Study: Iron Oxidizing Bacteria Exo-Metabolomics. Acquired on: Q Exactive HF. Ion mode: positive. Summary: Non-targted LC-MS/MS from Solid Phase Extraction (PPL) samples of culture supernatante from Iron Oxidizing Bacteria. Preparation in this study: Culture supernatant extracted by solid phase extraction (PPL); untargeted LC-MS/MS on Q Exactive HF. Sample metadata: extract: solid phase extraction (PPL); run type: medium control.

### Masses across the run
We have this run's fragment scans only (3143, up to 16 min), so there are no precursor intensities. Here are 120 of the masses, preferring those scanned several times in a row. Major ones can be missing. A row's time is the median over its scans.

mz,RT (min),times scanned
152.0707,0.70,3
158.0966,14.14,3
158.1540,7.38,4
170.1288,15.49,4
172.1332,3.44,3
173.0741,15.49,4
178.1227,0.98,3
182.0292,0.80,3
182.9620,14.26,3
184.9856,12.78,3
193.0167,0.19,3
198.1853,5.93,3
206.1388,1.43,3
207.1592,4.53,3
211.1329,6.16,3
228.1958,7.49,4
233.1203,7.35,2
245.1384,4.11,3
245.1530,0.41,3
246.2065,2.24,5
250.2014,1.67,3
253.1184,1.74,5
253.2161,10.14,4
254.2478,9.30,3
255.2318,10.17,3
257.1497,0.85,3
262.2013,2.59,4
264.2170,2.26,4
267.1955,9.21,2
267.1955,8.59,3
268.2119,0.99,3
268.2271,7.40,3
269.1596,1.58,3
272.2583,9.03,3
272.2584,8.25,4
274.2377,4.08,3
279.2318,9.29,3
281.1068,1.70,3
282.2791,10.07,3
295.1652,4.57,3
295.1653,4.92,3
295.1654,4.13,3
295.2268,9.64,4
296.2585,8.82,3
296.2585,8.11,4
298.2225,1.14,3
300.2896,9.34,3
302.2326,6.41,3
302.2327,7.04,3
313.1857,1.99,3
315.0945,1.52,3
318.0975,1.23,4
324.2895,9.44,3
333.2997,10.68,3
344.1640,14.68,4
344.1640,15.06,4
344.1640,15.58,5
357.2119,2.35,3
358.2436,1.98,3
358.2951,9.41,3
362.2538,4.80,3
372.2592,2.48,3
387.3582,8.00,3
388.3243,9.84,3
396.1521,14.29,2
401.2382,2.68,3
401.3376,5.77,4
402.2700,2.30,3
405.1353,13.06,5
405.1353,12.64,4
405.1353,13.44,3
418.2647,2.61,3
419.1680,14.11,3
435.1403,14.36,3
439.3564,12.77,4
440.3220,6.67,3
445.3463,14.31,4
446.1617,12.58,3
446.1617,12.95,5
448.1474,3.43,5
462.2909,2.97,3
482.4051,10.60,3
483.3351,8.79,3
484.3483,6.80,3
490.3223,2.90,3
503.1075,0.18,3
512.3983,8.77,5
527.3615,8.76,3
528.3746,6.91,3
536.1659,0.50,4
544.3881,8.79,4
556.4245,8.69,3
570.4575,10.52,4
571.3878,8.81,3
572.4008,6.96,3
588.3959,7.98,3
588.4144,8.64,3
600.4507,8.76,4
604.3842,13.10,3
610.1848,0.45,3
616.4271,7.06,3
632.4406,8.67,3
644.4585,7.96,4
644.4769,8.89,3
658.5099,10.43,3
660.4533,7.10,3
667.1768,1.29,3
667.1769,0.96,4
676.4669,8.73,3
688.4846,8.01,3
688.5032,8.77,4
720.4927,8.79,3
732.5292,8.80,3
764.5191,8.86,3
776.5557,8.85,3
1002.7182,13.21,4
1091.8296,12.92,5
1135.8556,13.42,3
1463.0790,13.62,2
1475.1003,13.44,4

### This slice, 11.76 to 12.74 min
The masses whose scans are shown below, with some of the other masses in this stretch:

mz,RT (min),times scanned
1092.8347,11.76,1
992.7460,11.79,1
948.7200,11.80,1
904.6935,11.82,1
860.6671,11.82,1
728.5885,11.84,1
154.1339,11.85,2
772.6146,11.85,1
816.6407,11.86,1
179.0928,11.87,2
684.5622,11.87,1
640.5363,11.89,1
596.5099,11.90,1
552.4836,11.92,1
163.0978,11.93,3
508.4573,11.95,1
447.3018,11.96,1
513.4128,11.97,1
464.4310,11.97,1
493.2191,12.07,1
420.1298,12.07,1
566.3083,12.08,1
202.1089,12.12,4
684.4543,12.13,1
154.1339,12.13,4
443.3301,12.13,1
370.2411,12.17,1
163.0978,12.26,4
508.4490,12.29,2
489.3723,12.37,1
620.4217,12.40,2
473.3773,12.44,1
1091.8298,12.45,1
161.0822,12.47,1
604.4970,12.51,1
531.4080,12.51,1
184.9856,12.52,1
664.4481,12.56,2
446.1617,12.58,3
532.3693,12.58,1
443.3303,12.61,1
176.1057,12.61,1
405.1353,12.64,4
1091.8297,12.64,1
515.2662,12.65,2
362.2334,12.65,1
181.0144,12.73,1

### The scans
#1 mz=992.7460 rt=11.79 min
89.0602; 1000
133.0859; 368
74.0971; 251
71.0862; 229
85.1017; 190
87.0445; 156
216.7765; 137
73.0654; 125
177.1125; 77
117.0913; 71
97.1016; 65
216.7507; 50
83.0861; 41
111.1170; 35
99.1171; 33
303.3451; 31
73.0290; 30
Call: Composition C50H106NO17+; not identified further.
Peaks: m/z 177.1125 C8H17O4+; m/z 133.0859 C6H13O3+; m/z 117.0913 C6H13O2+; m/z 97.1016 C7H13+; m/z 89.0602 C4H9O2+; m/z 87.0445 C4H7O2+; m/z 85.1017 C6H13+; m/z 83.0861 C6H11+; m/z 73.0654 C4H9O+; m/z 71.0862 C5H11+

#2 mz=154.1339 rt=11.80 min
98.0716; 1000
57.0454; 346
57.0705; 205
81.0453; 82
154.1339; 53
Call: Likely formula C8H15N3 ([M+H]+, ion C8H16N3+).
Peaks: m/z 154.1339 C8H16N3+ (precursor); m/z 98.0716 C4H8N3+ loss of C4H8; m/z 81.0453 C4H5N2+ loss of C4H11N; m/z 57.0705 C4H9+ loss of C4H7N3; m/z 57.0454 C2H5N2+ loss of C6H11N

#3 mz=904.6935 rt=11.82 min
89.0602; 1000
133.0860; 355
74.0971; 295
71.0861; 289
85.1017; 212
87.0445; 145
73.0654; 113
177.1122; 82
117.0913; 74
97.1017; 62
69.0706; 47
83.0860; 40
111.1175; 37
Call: Composition C46H98NO15+; not identified further.
Peaks: m/z 177.1122 C8H17O4+; m/z 133.0860 C6H13O3+; m/z 117.0913 C6H13O2+; m/z 97.1017 C7H13+; m/z 89.0602 C4H9O2+; m/z 87.0445 C4H7O2+; m/z 85.1017 C6H13+; m/z 73.0654 C4H9O+; m/z 71.0861 C5H11+; m/z 69.0706 C5H9+

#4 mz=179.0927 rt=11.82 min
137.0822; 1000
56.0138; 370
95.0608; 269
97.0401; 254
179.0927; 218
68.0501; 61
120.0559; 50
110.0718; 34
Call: Likely formula C8H10N4O ([M+H]+, ion C8H11N4O+).
Structure candidates for C8H10N4O [M+H]+, most likely first: 5-methyl-3-[(4-methylpyrazol-1-yl)methyl]-1,2,4-oxadiazole, Cc1cnn(Cc2noc(C)n2)c1 (0.11); 5-methyl-3-[(5-methylpyrazol-1-yl)methyl]-1,2,4-oxadiazole, Cc1nc(Cn2nccc2C)no1 (0.05); 5-methyl-3-[(3-methylpyrazol-1-yl)methyl]-1,2,4-oxadiazole, Cc1ccn(Cc2noc(C)n2)n1 (0.04); something else (0.80)
Peaks: m/z 179.0927 C8H11N4O+ (precursor); m/z 137.0822 C6H9N4+ loss of C2H2O; m/z 120.0559 C6H6N3+ loss of C2H5NO; m/z 97.0401 C4H5N2O+ loss of C4H6N2; m/z 95.0608 C5H7N2+ loss of C3H4N2O; m/z 68.0501 C4H6N+; m/z 56.0138 C2H2NO+

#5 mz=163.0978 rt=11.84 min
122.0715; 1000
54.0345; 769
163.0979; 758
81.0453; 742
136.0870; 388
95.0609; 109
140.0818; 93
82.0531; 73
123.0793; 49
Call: Composition C8H11N4+; not identified further.
Peaks: m/z 163.0979 C8H11N4+ (precursor); m/z 136.0870 C7H10N3+ loss of HCN; m/z 122.0715 C6H8N3+ loss of C2H3N; m/z 95.0609 C5H7N2+ loss of C3H4N2; m/z 81.0453 C4H5N2+ loss of C4H6N2; m/z 54.0345 C3H4N+

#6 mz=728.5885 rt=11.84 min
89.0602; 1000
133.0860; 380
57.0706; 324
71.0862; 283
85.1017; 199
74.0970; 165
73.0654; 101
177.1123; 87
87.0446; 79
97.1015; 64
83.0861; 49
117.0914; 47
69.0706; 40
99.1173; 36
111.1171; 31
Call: [M+NH4]+ of C38H78O11; a weak lead is CCCCCCCCCCCCCCCCCCOCCOCCOCCOCCOCCOCCOCCOCCOCCOCCO or something close to it.
Peaks: m/z 117.0914 C6H13O2+; m/z 97.1015 C7H13+; m/z 87.0446 C4H7O2+; m/z 85.1017 C6H13+; m/z 83.0861 C6H11+; m/z 73.0654 C4H9O+; m/z 71.0862 C5H11+; m/z 69.0706 C5H9+; m/z 57.0706 C4H9+

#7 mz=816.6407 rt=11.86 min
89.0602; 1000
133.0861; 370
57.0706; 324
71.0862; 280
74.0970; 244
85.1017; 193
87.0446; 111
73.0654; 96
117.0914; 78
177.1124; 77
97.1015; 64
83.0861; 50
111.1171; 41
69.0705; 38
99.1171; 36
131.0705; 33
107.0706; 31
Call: Composition C42H90NO13+; not identified further. Class: Organooxygen compounds.
Peaks: m/z 177.1124 C8H17O4+; m/z 133.0861 C6H13O3+; m/z 117.0914 C6H13O2+; m/z 111.1171 C8H15+; m/z 97.1015 C7H13+; m/z 89.0602 C4H9O2+; m/z 87.0446 C4H7O2+; m/z 85.1017 C6H13+; m/z 83.0861 C6H11+; m/z 73.0654 C4H9O+; m/z 71.0862 C5H11+; m/z 57.0706 C4H9+

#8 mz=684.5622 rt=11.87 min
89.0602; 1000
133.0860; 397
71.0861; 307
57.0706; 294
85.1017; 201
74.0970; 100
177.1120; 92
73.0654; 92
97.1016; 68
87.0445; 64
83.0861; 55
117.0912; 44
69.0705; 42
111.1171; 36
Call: [M+NH4]+ of C36H74O10; a weak lead is CCCCCCCCCCCCCCCCCCOCCOCCOCCOCCOCCOCCOCCOCCOCCO or something close to it.
Peaks: m/z 117.0912 C6H13O2+; m/z 97.1016 C7H13+; m/z 87.0445 C4H7O2+; m/z 85.1017 C6H13+; m/z 83.0861 C6H11+; m/z 73.0654 C4H9O+; m/z 71.0861 C5H11+; m/z 69.0705 C5H9+; m/z 57.0706 C4H9+

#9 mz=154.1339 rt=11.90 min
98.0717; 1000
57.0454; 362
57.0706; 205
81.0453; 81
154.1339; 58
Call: Likely formula C8H15N3 ([M+H]+, ion C8H16N3+).
Peaks: m/z 154.1339 C8H16N3+ (precursor); m/z 98.0717 C4H8N3+ loss of C4H8; m/z 81.0453 C4H5N2+ loss of C4H11N; m/z 57.0706 C4H9+ loss of C4H7N3; m/z 57.0454 C2H5N2+ loss of C6H11N

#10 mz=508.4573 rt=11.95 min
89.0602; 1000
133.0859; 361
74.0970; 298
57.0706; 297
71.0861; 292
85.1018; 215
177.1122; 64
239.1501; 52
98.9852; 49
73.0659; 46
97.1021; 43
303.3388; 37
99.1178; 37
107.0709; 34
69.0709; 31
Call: Composition C28H62NO6+; not identified further. Class: Organooxygen compounds.
Peaks: m/z 239.1501 C10H23O6+; m/z 97.1021 C7H13+; m/z 85.1018 C6H13+; m/z 73.0659 C4H9O+; m/z 71.0861 C5H11+; m/z 57.0706 C4H9+

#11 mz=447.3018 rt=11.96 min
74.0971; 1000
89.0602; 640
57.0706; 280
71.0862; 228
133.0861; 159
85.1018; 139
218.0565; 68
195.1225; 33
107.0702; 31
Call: Small ions: 133.0861 C6H13O3+, 89.0602 C4H9O2+, 85.1018 C6H13+, 74.0971 C4H12N+, 71.0862 C5H11+. Often a marker: 133.0861 (polyethylene glycol unit), 89.0602 (polyethylene glycol unit); isomers are possible.

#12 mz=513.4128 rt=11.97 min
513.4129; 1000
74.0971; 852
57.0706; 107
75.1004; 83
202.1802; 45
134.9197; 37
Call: Composition C28H58NaO6+; not identified further. Another ion of the same compound would help confirm this.

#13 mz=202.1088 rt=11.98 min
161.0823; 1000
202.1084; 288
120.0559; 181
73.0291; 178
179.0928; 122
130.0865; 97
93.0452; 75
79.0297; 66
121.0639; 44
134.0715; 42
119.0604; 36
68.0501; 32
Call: Composition C10H12N5+; not identified further.
Peaks: m/z 202.1084 C10H12N5+ (precursor); m/z 161.0823 C8H9N4+ loss of C2H3N; m/z 134.0715 C7H8N3+ loss of C3H4N2; m/z 120.0559 C6H6N3+ loss of C4H6N2; m/z 93.0452 C5H5N2+; m/z 79.0297 C4H3N2+

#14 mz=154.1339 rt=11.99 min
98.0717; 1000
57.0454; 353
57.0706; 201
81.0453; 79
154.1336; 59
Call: Likely formula C8H15N3 ([M+H]+, ion C8H16N3+).
Peaks: m/z 154.1336 C8H16N3+ (precursor); m/z 98.0717 C4H8N3+ loss of C4H8; m/z 81.0453 C4H5N2+ loss of C4H11N; m/z 57.0706 C4H9+ loss of C4H7N3; m/z 57.0454 C2H5N2+ loss of C6H11N

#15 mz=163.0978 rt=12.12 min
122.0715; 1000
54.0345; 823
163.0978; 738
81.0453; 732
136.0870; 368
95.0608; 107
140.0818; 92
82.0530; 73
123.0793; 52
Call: Composition C8H11N4+; not identified further.
Peaks: m/z 163.0978 C8H11N4+ (precursor); m/z 136.0870 C7H10N3+ loss of HCN; m/z 122.0715 C6H8N3+ loss of C2H3N; m/z 95.0608 C5H7N2+ loss of C3H4N2; m/z 81.0453 C4H5N2+ loss of C4H6N2; m/z 54.0345 C3H4N+

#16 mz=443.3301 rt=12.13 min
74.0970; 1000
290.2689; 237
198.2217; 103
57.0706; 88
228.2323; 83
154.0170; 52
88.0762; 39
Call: Small ions: 74.0970 C4H12N+. Candidate ion formulas, none certain: C24H47N2O3S+, score 0.12.

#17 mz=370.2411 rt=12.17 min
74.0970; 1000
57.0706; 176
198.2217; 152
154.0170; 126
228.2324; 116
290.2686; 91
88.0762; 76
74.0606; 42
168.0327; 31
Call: Candidate ion formulas, none certain: C20H36NO3S+, score 0.76. The first would be C20H35NO3S as [M+H]+. Assuming C20H36NO3S+: fragment formulas: 228.2324 C14H30NO+, 198.2217 C13H28N+, 88.0762 C4H10NO+, 74.0970 C4H12N+, 74.0606 C3H8NO+, 57.0706 C4H9+.

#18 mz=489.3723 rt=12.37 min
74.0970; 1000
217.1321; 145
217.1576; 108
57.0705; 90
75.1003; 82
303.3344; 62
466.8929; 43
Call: Small ions: 74.0970 C4H12N+, 57.0705 C4H9+. Candidate ion formulas, none certain: C26H53N2O4S+, score 0.18.

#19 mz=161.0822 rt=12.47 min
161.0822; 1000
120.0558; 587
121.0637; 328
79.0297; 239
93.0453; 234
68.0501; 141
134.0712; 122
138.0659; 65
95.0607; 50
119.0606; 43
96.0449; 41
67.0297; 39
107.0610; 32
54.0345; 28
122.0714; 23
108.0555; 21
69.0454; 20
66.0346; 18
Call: Composition C8H9N4+; not identified further.
Peaks: m/z 161.0822 C8H9N4+ (precursor); m/z 134.0712 C7H8N3+ loss of HCN; m/z 121.0637 C6H7N3+•; m/z 120.0558 C6H6N3+ loss of C2H3N; m/z 119.0606 C7H7N2+ loss of CH2N2; m/z 107.0610 C6H7N2+ loss of C2H2N2; m/z 95.0607 C5H7N2+ loss of C3H2N2; m/z 93.0453 C5H5N2+ loss of C3H4N2; m/z 79.0297 C4H3N2+ loss of C4H6N2; m/z 68.0501 C4H6N+ loss of C4H3N3; m/z 67.0297 C3H3N2+ loss of C5H6N2; m/z 54.0345 C3H4N+

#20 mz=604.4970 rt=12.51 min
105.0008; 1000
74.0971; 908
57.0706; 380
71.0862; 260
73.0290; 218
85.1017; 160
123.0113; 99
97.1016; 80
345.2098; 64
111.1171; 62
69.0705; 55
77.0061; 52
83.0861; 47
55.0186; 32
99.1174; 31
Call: Best ion formula, uncertain: C34H70NO5S+.
Peaks: m/z 123.0113 C3H7O3S+; m/z 111.1171 C8H15+; m/z 105.0008 C3H5O2S+; m/z 97.1016 C7H13+; m/z 85.1017 C6H13+; m/z 83.0861 C6H11+; m/z 77.0061 C2H5OS+; m/z 73.0290 C3H5O2+; m/z 71.0862 C5H11+; m/z 69.0705 C5H9+; m/z 57.0706 C4H9+

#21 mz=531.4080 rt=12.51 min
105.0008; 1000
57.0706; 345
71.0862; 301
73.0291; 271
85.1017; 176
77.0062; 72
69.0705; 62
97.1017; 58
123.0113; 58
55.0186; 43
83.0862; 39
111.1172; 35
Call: Likely CCCCCCCCCCCCOC(=O)CCSCCC(=O)OCCCCCCC(O)CCCCC or a close isomer (C30H58O5S, [M+H]+).
Peaks: m/z 123.0113 C3H7O3S+; m/z 105.0008 C3H5O2S+; m/z 97.1017 C7H13+; m/z 85.1017 C6H13+; m/z 77.0062 C2H5OS+; m/z 73.0291 C3H5O2+; m/z 71.0862 C5H11+; m/z 69.0705 C5H9+; m/z 57.0706 C4H9+; m/z 55.0186 C3H3O+

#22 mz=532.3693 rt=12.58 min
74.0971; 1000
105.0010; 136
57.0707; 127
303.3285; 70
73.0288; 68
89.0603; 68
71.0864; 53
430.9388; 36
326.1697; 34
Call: Small ions: 89.0603 C4H9O2+, 74.0971 C4H12N+, 73.0288 C3H5O2+.

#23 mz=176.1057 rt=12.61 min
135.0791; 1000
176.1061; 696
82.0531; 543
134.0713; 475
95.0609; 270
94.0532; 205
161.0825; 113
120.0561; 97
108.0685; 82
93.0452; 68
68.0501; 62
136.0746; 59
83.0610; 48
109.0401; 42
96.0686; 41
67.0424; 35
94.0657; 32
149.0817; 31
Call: Small ions: 161.0825 C8H9N4+, 134.0713 C7H8N3+, 120.0561 C6H6N3+, 68.0501 C4H6N+.

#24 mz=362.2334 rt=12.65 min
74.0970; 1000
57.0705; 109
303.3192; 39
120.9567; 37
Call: Small ions: 74.0970 C4H12N+, 57.0705 C4H9+. Candidate ion formulas, none certain: C21H32NO4+, score 0.39.

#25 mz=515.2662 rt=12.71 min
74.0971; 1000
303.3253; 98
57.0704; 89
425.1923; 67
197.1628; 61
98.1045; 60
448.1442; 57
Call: Small ions: 74.0971 C4H12N+, 57.0704 C4H9+.

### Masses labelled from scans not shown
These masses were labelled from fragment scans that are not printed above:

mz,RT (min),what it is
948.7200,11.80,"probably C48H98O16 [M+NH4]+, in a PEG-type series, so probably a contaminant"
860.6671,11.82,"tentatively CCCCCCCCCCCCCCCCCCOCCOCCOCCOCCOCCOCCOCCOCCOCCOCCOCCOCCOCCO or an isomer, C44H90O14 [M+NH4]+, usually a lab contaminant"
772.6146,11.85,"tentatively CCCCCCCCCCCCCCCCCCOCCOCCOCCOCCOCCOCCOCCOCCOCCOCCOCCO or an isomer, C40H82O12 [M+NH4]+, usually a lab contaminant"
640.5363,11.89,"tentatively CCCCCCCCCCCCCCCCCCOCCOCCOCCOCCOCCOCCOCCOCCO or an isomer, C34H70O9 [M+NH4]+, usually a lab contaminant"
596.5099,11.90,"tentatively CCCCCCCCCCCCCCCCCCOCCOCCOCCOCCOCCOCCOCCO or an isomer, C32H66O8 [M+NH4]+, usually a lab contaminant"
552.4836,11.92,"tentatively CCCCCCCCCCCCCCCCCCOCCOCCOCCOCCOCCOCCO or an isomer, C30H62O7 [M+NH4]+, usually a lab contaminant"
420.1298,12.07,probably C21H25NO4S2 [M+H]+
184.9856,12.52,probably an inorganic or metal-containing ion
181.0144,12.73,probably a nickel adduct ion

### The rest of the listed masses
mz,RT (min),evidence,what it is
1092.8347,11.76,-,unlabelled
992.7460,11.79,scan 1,C50H106NO17+
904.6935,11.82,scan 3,"C46H98NO15+, in a PEG-type series, so probably a contaminant"
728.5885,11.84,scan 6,"tentatively CCCCCCCCCCCCCCCCCCOCCOCCOCCOCCOCCOCCOCCOCCOCCOCCO or an isomer, C38H78O11 [M+NH4]+, usually a lab contaminant"
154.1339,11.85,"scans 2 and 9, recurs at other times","probably C8H15N3 [M+H]+ (perhaps background, or a peak's tail)"
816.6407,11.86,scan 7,"C42H90NO13+, in a PEG-type series, so probably a contaminant"
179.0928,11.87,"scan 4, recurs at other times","probably C8H10N4O [M+H]+ (perhaps background, or a peak's tail)"
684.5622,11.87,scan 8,"tentatively CCCCCCCCCCCCCCCCCCOCCOCCOCCOCCOCCOCCOCCOCCOCCO or an isomer, C36H74O10 [M+NH4]+, usually a lab contaminant"
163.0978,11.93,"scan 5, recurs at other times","C8H11N4+ (perhaps background, or a peak's tail)"
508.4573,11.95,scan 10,"C28H62NO6+, in a PEG-type series, so probably a contaminant"
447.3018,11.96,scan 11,unlabelled
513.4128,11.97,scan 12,probably C28H58NaO6+
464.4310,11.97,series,"probably an ethoxylated polymer, one of a series 44.026 Da apart in neutral mass"
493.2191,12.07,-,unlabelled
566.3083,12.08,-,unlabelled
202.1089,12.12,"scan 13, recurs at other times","C10H12N5+ (perhaps background, or a peak's tail)"
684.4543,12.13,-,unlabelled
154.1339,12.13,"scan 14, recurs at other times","probably C8H15N3 [M+H]+ (perhaps background, or a peak's tail)"
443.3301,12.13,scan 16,unlabelled
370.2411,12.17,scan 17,unlabelled
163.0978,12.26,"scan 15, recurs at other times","C8H11N4+ (perhaps background, or a peak's tail)"
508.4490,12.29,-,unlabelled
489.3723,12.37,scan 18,unlabelled
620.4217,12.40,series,"probably an ethoxylated polymer, one of a series 44.026 Da apart in neutral mass"
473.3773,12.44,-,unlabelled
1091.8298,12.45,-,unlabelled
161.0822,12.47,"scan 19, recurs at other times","C8H9N4+ (perhaps background, or a peak's tail)"
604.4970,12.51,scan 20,tentatively C34H70NO5S+
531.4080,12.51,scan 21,"likely CCCCCCCCCCCCOC(=O)CCSCCC(=O)OCCCCCCC(O)CCCCC or an isomer, C30H58O5S [M+H]+, usually a lab contaminant"
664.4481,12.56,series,"probably an ethoxylated polymer, one of a series 44.026 Da apart in neutral mass"
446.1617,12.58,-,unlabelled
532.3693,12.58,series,"probably an ethoxylated polymer, one of a series 44.026 Da apart in neutral mass"
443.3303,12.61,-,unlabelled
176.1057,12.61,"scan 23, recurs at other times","unlabelled (perhaps background, or a peak's tail)"
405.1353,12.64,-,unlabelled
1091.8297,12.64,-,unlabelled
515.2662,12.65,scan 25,unlabelled
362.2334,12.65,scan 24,unlabelled